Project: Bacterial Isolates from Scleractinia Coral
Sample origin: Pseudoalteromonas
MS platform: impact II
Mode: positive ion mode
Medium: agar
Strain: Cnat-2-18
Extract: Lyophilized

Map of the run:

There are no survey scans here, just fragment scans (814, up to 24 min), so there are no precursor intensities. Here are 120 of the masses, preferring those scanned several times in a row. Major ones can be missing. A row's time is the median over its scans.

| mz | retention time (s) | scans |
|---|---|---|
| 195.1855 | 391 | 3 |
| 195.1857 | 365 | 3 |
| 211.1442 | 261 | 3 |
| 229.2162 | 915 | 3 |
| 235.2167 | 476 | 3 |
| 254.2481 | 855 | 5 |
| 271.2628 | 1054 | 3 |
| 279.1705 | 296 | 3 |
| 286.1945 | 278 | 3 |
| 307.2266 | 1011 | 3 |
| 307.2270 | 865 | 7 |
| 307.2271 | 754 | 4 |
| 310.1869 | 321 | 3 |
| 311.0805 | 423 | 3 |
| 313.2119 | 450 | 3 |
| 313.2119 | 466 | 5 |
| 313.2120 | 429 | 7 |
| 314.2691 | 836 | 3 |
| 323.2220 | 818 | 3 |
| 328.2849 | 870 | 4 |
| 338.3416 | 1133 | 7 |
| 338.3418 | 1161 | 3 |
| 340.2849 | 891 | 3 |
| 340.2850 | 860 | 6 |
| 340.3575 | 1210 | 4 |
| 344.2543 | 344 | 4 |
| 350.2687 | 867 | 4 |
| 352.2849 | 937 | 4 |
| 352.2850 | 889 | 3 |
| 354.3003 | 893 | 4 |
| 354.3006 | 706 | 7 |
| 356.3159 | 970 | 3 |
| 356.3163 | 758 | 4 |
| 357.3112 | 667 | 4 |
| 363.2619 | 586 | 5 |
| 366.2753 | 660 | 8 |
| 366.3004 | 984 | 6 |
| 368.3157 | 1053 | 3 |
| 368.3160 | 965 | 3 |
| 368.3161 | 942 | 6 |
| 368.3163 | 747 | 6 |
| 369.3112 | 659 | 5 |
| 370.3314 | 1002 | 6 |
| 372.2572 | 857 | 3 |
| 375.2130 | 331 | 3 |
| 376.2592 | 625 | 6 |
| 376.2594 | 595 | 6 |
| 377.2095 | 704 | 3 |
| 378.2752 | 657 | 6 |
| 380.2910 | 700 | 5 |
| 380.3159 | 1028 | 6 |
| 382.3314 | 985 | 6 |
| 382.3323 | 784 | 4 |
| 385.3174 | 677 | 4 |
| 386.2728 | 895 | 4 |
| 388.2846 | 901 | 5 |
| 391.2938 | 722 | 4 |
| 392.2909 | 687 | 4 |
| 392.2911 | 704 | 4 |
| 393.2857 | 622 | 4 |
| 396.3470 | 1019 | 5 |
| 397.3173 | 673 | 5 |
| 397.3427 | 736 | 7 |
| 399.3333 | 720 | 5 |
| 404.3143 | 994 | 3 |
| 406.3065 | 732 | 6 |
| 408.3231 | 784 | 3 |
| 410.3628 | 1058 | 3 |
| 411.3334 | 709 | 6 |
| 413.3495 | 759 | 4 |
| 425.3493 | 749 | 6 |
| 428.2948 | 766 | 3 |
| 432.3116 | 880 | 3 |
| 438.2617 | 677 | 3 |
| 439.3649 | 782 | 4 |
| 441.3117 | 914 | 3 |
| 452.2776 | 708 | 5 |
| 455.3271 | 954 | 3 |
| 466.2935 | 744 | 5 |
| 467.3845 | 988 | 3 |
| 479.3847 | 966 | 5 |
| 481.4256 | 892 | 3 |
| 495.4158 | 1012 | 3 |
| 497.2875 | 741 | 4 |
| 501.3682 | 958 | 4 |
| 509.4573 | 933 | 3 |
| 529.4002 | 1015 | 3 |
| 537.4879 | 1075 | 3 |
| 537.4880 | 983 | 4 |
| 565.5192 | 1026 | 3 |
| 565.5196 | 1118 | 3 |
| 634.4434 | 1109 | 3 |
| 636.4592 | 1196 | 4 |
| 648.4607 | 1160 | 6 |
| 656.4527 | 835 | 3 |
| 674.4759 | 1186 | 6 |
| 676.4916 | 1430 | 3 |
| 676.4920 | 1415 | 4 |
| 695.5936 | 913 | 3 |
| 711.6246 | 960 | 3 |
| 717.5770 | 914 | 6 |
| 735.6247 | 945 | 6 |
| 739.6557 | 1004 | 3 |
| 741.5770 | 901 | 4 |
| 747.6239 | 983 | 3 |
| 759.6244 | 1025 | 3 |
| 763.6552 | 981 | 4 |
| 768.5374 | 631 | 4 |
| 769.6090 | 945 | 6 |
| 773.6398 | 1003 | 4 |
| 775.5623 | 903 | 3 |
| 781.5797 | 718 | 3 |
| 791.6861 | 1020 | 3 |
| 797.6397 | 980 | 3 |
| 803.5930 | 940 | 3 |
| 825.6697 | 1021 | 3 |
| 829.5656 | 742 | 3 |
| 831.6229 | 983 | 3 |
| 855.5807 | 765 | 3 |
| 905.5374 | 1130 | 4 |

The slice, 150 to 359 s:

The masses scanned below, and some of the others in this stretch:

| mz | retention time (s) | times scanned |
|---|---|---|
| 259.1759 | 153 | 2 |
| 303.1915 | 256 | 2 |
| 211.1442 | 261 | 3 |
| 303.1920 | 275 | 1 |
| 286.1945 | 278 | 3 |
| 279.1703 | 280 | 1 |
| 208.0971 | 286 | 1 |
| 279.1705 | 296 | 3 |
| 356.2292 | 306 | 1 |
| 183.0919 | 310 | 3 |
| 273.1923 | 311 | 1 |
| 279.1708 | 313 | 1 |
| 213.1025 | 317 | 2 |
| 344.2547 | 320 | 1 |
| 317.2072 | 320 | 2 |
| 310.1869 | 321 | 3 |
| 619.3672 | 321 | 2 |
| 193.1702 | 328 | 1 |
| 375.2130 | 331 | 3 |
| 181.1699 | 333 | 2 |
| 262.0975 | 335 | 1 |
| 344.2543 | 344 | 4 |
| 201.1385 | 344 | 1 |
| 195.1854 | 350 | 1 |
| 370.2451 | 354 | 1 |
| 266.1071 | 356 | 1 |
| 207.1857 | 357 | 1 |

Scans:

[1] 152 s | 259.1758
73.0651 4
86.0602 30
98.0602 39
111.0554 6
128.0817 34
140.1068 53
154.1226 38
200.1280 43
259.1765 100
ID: C11H23N4O3+; most likely C11H22N4O3 as [M+H]+. No structure assigned. Class: Carboxylic acids and derivatives.
Possible structures for C11H22N4O3 [M+H]+ (probability):
CC(C)CC(NC(=O)CCCN=C(N)N)C(=O)O (in silico): 0.20
something else: 0.80
Peak formulas, by exact mass:
73.0651 = C4H9O+ loss of C7H14N4O2
86.0602 = C4H8NO+ loss of C7H15N3O2
98.0602 = C5H8NO+ loss of C6H15N3O2
111.0554 = C5H7N2O+ loss of C6H16N2O2
128.0817 = C5H10N3O+ loss of C6H13NO2
140.1068 = C8H14NO+ loss of C3H9N3O2
154.1226 = C9H16NO+ loss of C2H7N3O2
200.1280 = C10H18NO3+ loss of CH5N3
259.1765 = C11H23N4O3+ precursor

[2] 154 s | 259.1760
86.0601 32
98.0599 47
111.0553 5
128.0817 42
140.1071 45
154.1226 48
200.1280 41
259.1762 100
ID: C11H23N4O3+; most likely C11H22N4O3 as [M+H]+. No structure assigned. Class: Carboxylic acids and derivatives.
Possible structures for C11H22N4O3 [M+H]+ (probability):
CC(C)CC(NC(=O)CCCN=C(N)N)C(=O)O (in silico): 0.20
something else: 0.80
Peak formulas, by exact mass:
86.0601 = C4H8NO+ loss of C7H15N3O2
98.0599 = C5H8NO+ loss of C6H15N3O2
111.0553 = C5H7N2O+ loss of C6H16N2O2
128.0817 = C5H10N3O+ loss of C6H13NO2
140.1071 = C8H14NO+ loss of C3H9N3O2
154.1226 = C9H16NO+ loss of C2H7N3O2
200.1280 = C10H18NO3+ loss of CH5N3
259.1762 = C11H23N4O3+ precursor

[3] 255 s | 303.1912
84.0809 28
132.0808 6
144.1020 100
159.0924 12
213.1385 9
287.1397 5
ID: C14H27N2O5+; most likely C14H26N2O5 as [M+H]+. No structure assigned. Class: Carboxylic acids and derivatives.
Peak formulas, by exact mass:
84.0809 = C5H10N+
132.0808 = C9H10N+
144.1020 = C7H14NO2+ loss of C7H13NO3
159.0924 = C10H11N2+
213.1385 = C14H17N2+

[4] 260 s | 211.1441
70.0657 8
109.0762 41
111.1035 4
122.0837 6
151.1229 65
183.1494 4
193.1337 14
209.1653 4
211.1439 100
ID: C11H19N2O2+; most likely C11H18N2O2 as [M+H]+. No structure assigned. Class: Azoles.
Peak formulas, by exact mass:
70.0657 = C4H8N+ loss of C7H11NO2
109.0762 = C6H9N2+ loss of C5H10O2
151.1229 = C9H15N2+ loss of C2H4O2
183.1494 = C10H19N2O+ loss of CO
193.1337 = C11H17N2O+ loss of H2O
211.1439 = C11H19N2O2+ precursor

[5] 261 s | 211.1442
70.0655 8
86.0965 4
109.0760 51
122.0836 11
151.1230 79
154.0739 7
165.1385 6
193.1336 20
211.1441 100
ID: C11H19N2O2+; most likely C11H18N2O2 as [M+H]+. No structure assigned. Class: Azoles.
Peak formulas, by exact mass:
70.0655 = C4H8N+ loss of C7H11NO2
86.0965 = C5H12N+ loss of C6H7NO2
109.0760 = C6H9N2+ loss of C5H10O2
122.0836 = C7H10N2+•
151.1230 = C9H15N2+ loss of C2H4O2
165.1385 = C10H17N2+ loss of CH2O2
193.1336 = C11H17N2O+ loss of H2O
211.1441 = C11H19N2O2+ precursor

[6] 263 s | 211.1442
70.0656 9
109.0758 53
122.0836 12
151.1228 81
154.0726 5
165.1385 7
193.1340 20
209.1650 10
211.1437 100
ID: C11H19N2O2+; most likely C11H18N2O2 as [M+H]+. No structure assigned. Class: Azoles.
Peak formulas, by exact mass:
70.0656 = C4H8N+ loss of C7H11NO2
109.0758 = C6H9N2+ loss of C5H10O2
122.0836 = C7H10N2+•
151.1228 = C9H15N2+ loss of C2H4O2
165.1385 = C10H17N2+ loss of CH2O2
193.1340 = C11H17N2O+ loss of H2O
211.1437 = C11H19N2O2+ precursor

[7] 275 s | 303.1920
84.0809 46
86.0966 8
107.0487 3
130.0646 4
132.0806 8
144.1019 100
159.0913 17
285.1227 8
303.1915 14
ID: C14H27N2O5+; most likely C14H26N2O5 as [M+H]+. No structure assigned. Class: Carboxylic acids and derivatives.
Peak formulas, by exact mass:
84.0809 = C5H10N+
86.0966 = C5H12N+
132.0806 = C9H10N+
144.1019 = C7H14NO2+ loss of C7H13NO3
159.0913 = C10H11N2+
303.1915 = C14H27N2O5+ precursor

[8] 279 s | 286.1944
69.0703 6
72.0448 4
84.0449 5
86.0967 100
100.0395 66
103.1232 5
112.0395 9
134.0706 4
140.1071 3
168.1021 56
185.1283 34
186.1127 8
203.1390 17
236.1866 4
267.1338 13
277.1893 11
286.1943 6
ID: Low-mass fragments fit 86.0967 C5H12N+, 69.0703 C5H9+. Often a marker: 86.0967 (leucine or isoleucine immonium); isomers are possible. Candidate ion formulas, none certain: C15H29NO2P+, score 0.17. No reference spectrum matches.

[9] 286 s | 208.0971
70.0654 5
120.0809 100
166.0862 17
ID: C11H14NO3+; most likely C11H13NO3 as [M+H]+. No structure assigned.
Possible structures for C11H13NO3 [M+H]+ (probability):
N-acetylphenylalanine, CC(=O)NC(Cc1ccccc1)C(=O)O: 0.44
2-(N-acetylanilino)propanoic acid, CC(=O)N(c1ccccc1)C(C)C(=O)O: 0.03
something else: 0.53
Peak formulas, by exact mass:
70.0654 = C4H8N+ loss of C7H6O3
120.0809 = C8H10N+ loss of C3H4O3
166.0862 = C9H12NO2+ loss of C2H2O

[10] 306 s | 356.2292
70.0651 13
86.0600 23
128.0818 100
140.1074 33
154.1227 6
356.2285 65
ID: Low-mass fragments fit 140.1074 C8H14NO+, 86.0600 C4H8NO+, 70.0651 C4H8N+. No formula scored well. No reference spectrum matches.

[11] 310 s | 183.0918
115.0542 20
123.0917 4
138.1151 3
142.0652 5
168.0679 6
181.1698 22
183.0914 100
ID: [M+H]+ of C12H10N2: Harman, Cc1nccc2c1[nH]c1ccccc12. Class: Harmala alkaloids.
Possible structures for C12H10N2 [M+H]+ (probability):
Harman, Cc1nccc2c1[nH]c1ccccc12: 0.91
something else: 0.09
Peak formulas, by exact mass:
115.0542 = C9H7+ loss of C3H4N2
142.0652 = C10H8N+ loss of C2H3N
168.0679 = C11H8N2+•
183.0914 = C12H11N2+ precursor

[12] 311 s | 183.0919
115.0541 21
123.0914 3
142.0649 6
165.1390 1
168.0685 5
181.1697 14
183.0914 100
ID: [M+H]+ of C12H10N2: Harman, Cc1nccc2c1[nH]c1ccccc12. Class: Harmala alkaloids.
Possible structures for C12H10N2 [M+H]+ (probability):
Harman, Cc1nccc2c1[nH]c1ccccc12: 0.91
something else: 0.09
Peak formulas, by exact mass:
115.0541 = C9H7+ loss of C3H4N2
142.0649 = C10H8N+ loss of C2H3N
168.0685 = C11H8N2+•
183.0914 = C12H11N2+ precursor

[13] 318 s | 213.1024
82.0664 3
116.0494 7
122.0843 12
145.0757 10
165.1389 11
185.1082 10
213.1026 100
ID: Precursor loses CO to 185.1082. Low-mass fragments fit 145.0757 C9H9N2+, 116.0494 C8H6N+. No formula scored well. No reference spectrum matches.

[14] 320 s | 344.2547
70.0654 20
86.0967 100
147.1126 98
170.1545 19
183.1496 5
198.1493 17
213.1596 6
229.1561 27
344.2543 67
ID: C17H34N3O4+; most likely C17H33N3O4 as [M+H]+. No structure assigned.
Peak formulas, by exact mass:
70.0654 = C4H8N+
86.0967 = C5H12N+
147.1126 = C6H15N2O2+ loss of C11H19NO2
170.1545 = C10H20NO+ loss of C7H14N2O3
183.1496 = C10H19N2O+ loss of C7H15NO3
198.1493 = C11H20NO2+ loss of C6H14N2O2
213.1596 = C11H21N2O2+ loss of C6H13NO2
229.1561 = C14H19N3+•
344.2543 = C17H34N3O4+ precursor

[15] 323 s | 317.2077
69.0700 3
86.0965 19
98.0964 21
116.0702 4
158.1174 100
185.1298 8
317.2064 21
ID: C15H29N2O5+; most likely C15H28N2O5 as [M+H]+. No structure assigned. Class: Carboxylic acids and derivatives.
Peak formulas, by exact mass:
86.0965 = C5H12N+
98.0964 = C6H12N+
158.1174 = C8H16NO2+ loss of C7H13NO3
317.2064 = C15H29N2O5+ precursor

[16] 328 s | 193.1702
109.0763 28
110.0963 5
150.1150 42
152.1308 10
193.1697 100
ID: C12H21N2+; most likely C12H20N2 as [M+H]+. No structure assigned.
Peak formulas, by exact mass:
109.0763 = C6H9N2+ loss of C6H12
110.0963 = C7H12N+ loss of C5H9N
150.1150 = C9H14N2+•
193.1697 = C12H21N2+ precursor

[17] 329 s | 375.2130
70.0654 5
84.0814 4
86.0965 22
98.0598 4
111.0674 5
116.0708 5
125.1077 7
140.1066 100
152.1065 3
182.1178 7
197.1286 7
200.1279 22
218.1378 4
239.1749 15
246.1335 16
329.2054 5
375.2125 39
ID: C17H31N2O7+; most likely C17H30N2O7 as [M+H]+. No structure assigned.
Peak formulas, by exact mass:
70.0654 = C4H8N+
84.0814 = C5H10N+
86.0965 = C5H12N+
98.0598 = C5H8NO+
116.0708 = C5H10NO2+
125.1077 = C7H13N2+
140.1066 = C8H14NO+
182.1178 = C10H16NO2+ loss of C7H15NO5
197.1286 = C10H17N2O2+ loss of C7H14O5
200.1279 = C10H18NO3+ loss of C7H13NO4
218.1378 = C10H20NO4+ loss of C7H11NO3
239.1749 = C13H23N2O2+ loss of C4H8O5
246.1335 = C11H20NO5+ loss of C6H11NO2
329.2054 = C16H29N2O5+ loss of CH2O2
375.2125 = C17H31N2O7+ precursor

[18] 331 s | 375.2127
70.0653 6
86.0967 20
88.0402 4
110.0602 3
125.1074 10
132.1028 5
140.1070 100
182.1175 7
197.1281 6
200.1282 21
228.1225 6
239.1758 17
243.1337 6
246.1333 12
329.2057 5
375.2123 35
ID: C17H31N2O7+; most likely C17H30N2O7 as [M+H]+. No structure assigned.
Peak formulas, by exact mass:
70.0653 = C4H8N+
86.0967 = C5H12N+
88.0402 = C3H6NO2+
125.1074 = C7H13N2+
132.1028 = C6H14NO2+
140.1070 = C8H14NO+
182.1175 = C10H16NO2+ loss of C7H15NO5
197.1281 = C10H17N2O2+ loss of C7H14O5
200.1282 = C10H18NO3+ loss of C7H13NO4
228.1225 = C11H18NO4+ loss of C6H13NO3
239.1758 = C13H23N2O2+ loss of C4H8O5
243.1337 = C11H19N2O4+ loss of C6H12O3
246.1333 = C11H20NO5+ loss of C6H11NO2
329.2057 = C16H29N2O5+ loss of CH2O2
375.2123 = C17H31N2O7+ precursor

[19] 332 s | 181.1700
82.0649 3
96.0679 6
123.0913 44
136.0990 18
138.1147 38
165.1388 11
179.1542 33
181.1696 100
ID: C11H21N2+; most likely C11H20N2 as [M+H]+. No structure assigned.
Possible structures for C11H20N2 [M+H]+ (probability):
2,5-bis(2-methylpropyl)-1H-imidazole, CC(C)Cc1cnc(CC(C)C)[nH]1: 0.08
2,5-dibutyl-1H-imidazole, CCCCc1cnc(CCCC)[nH]1: 0.08
something else: 0.84
Peak formulas, by exact mass:
82.0649 = C5H8N+ loss of C6H13N
123.0913 = C7H11N2+ loss of C4H10
165.1388 = C10H17N2+ loss of CH4
181.1696 = C11H21N2+ precursor

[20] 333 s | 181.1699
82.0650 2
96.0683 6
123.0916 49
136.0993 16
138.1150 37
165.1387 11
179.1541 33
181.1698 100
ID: C11H21N2+; most likely C11H20N2 as [M+H]+. No structure assigned.
Possible structures for C11H20N2 [M+H]+ (probability):
2,5-bis(2-methylpropyl)-1H-imidazole, CC(C)Cc1cnc(CC(C)C)[nH]1: 0.08
2,5-dibutyl-1H-imidazole, CCCCc1cnc(CCCC)[nH]1: 0.08
something else: 0.84
Peak formulas, by exact mass:
82.0650 = C5H8N+ loss of C6H13N
123.0916 = C7H11N2+ loss of C4H10
165.1387 = C10H17N2+ loss of CH4
181.1698 = C11H21N2+ precursor

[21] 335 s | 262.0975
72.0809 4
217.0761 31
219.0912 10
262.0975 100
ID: C16H12N3O+; most likely C16H11N3O as [M+H]+. No structure assigned.
Peak formulas, by exact mass:
217.0761 = C15H9N2+ loss of CH3NO
219.0912 = C15H11N2+ loss of HNCO
262.0975 = C16H12N3O+ precursor

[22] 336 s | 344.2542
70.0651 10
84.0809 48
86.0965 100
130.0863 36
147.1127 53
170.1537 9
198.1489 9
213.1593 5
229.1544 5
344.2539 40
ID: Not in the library, but it fragments like isoleucylisoleucyllysine (CCC(C)C(N)C(=O)NC(C(=O)NC(CCCCN)C(=O)O)C(C)CC) offset by -29.0265 = -CH3N. Formula C17H33N3O4, [M+H]+. The link is tentative.
Peak formulas, by exact mass:
70.0651 = C4H8N+
84.0809 = C5H10N+
86.0965 = C5H12N+
130.0863 = C6H12NO2+
147.1127 = C6H15N2O2+ loss of C11H19NO2
170.1537 = C10H20NO+ loss of C7H14N2O3
198.1489 = C11H20NO2+ loss of C6H14N2O2
213.1593 = C11H21N2O2+ loss of C6H13NO2
344.2539 = C17H34N3O4+ precursor

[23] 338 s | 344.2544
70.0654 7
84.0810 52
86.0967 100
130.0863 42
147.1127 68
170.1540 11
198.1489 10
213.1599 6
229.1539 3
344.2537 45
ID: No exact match. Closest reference: isoleucylisoleucyllysine, CCC(C)C(N)C(=O)NC(C(=O)NC(CCCCN)C(=O)O)C(C)CC ([M+H]+ 373.2809), shifted by -29.0265 (-CH3N). So [M+H]+ of C17H33N3O4. The link is tentative.
Peak formulas, by exact mass:
70.0654 = C4H8N+
84.0810 = C5H10N+
86.0967 = C5H12N+
130.0863 = C6H12NO2+
147.1127 = C6H15N2O2+ loss of C11H19NO2
170.1540 = C10H20NO+ loss of C7H14N2O3
198.1489 = C11H20NO2+ loss of C6H14N2O2
213.1599 = C11H21N2O2+ loss of C6H13NO2
344.2537 = C17H34N3O4+ precursor

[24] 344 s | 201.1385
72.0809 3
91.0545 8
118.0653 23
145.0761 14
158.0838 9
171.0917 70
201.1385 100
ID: Tentatively 2-butan-2-yl-5-phenyl-1H-imidazole, CCC(C)c1ncc(-c2ccccc2)[nH]1 (C13H16N2, [M+H]+). Class: Azoles.
Possible structures for C13H16N2 [M+H]+ (probability):
2-butan-2-yl-5-phenyl-1H-imidazole, CCC(C)c1ncc(-c2ccccc2)[nH]1: 0.66
2-(2-methylpropyl)-5-phenyl-1H-imidazole, CC(C)Cc1ncc(-c2ccccc2)[nH]1: 0.04
something else: 0.30
Peak formulas, by exact mass:
72.0809 = C4H10N+ loss of C9H7N
91.0545 = C7H7+ loss of C6H10N2
118.0653 = C8H8N+ loss of C5H9N
145.0761 = C9H9N2+ loss of C4H8
158.0838 = C10H10N2+•
171.0917 = C11H11N2+ loss of C2H6
201.1385 = C13H17N2+ precursor

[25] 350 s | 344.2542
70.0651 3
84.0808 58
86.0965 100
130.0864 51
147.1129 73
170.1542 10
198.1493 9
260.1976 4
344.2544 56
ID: Level 3: related to the [M+H]+ ion of isoleucylisoleucyllysine, CCC(C)C(N)C(=O)NC(C(=O)NC(CCCCN)C(=O)O)C(C)CC, with -CH3N (-29.0265 Da). Formula C17H33N3O4, [M+H]+. The link is tentative.
Peak formulas, by exact mass:
70.0651 = C4H8N+
84.0808 = C5H10N+
86.0965 = C5H12N+
130.0864 = C6H12NO2+
147.1129 = C6H15N2O2+ loss of C11H19NO2
170.1542 = C10H20NO+ loss of C7H14N2O3
198.1493 = C11H20NO2+ loss of C6H14N2O2
260.1976 = C12H26N3O3+ loss of C5H8O
344.2544 = C17H34N3O4+ precursor

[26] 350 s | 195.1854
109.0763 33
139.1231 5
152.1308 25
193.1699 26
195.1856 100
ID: Composition C12H23N2+; not identified further. Class: Azoles.
Peak formulas, by exact mass:
109.0763 = C6H9N2+ loss of C6H14
139.1231 = C8H15N2+ loss of C4H8
195.1856 = C12H23N2+ precursor

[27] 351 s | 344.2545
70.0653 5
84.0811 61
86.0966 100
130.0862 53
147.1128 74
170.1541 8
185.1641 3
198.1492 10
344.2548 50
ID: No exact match. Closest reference: isoleucylisoleucyllysine, CCC(C)C(N)C(=O)NC(C(=O)NC(CCCCN)C(=O)O)C(C)CC ([M+H]+ 373.2809), shifted by -29.0265 (-CH3N). Ion C17H34N3O4+, neutral C17H33N3O4. The link is tentative.
Peak formulas, by exact mass:
70.0653 = C4H8N+
84.0811 = C5H10N+
86.0966 = C5H12N+
130.0862 = C6H12NO2+
147.1128 = C6H15N2O2+ loss of C11H19NO2
170.1541 = C10H20NO+ loss of C7H14N2O3
198.1492 = C11H20NO2+ loss of C6H14N2O2
344.2548 = C17H34N3O4+ precursor

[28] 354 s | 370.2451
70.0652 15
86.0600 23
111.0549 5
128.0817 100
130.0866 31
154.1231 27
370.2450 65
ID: Candidate ion formulas, none certain: C17H32N5O4+, score 0.54. If right, neutral C17H31N5O4, [M+H]+. Under C17H32N5O4+: assigned ions: 154.1231 C9H16NO+, 128.0817 C5H10N3O+, 111.0549 C5H7N2O+, 86.0600 C4H8NO+, 70.0652 C4H8N+. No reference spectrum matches.

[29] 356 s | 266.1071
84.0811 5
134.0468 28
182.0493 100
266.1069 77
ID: C11H16N5OS+; most likely C11H15N5OS as [M+H]+. No structure assigned. Class: Imidazopyrimidines.
Possible structures for C11H15N5OS [M+H]+ (probability):
CSc1nc(NCC=C(C)CO)c2[nH]cnc2n1: 0.34
2-methylsulfanyl-9-(oxan-2-yl)purin-6-amine, CSc1nc(N)c2ncn(C3CCCCO3)c2n1: 0.06
C=C(C)CC(O)Nc1nc(SC)nc2nc[nH]c12: 0.05
something else: 0.55
Peak formulas, by exact mass:
84.0811 = C5H10N+ loss of C6H6N4OS
134.0468 = C5H4N5+ loss of C6H12OS
182.0493 = C6H8N5S+ loss of C5H8O
266.1069 = C11H16N5OS+ precursor

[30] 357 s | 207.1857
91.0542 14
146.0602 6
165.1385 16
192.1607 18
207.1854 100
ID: C13H23N2+; most likely C13H22N2 as [M+H]+. No structure assigned.
Peak formulas, by exact mass:
91.0542 = C7H7+ loss of C6H16N2
165.1385 = C10H17N2+ loss of C3H6
207.1854 = C13H23N2+ precursor

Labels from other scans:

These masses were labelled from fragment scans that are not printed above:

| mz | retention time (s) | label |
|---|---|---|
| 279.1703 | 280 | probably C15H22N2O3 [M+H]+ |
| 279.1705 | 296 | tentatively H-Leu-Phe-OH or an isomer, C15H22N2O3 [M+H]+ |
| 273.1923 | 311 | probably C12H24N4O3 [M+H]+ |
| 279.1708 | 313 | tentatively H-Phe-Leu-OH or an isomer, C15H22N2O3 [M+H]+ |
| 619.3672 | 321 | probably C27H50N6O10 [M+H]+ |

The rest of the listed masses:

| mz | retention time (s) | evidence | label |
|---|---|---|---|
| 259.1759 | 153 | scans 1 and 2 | probably C11H22N4O3 [M+H]+ |
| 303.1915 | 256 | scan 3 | probably C14H26N2O5 [M+H]+ |
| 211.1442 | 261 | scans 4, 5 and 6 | probably C11H18N2O2 [M+H]+ |
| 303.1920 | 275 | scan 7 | probably C14H26N2O5 [M+H]+ |
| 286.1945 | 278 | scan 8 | no label |
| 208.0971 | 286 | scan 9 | probably C11H13NO3 [M+H]+ |
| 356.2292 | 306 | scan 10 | no label |
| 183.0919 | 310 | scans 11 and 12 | Harman, C12H10N2 [M+H]+ |
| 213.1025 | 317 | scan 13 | no label |
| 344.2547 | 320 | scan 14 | probably C17H33N3O4 [M+H]+ |
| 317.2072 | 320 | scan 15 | probably C15H28N2O5 [M+H]+ |
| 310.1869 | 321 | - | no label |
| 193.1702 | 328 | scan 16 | probably C12H20N2 [M+H]+ |
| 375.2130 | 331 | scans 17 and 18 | probably C17H30N2O7 [M+H]+ |
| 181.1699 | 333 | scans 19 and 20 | probably C11H20N2 [M+H]+ |
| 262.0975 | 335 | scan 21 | probably C16H11N3O [M+H]+ |
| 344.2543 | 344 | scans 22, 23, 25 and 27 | probably C17H33N3O4 [M+H]+ |
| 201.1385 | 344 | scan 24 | tentatively 2-butan-2-yl-5-phenyl-1H-imidazole, C13H16N2 [M+H]+ |
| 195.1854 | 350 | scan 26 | C12H23N2+ |
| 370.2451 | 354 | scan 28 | no label |
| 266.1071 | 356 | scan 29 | probably C11H15N5OS [M+H]+ |
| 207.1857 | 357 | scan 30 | probably C13H22N2 [M+H]+ |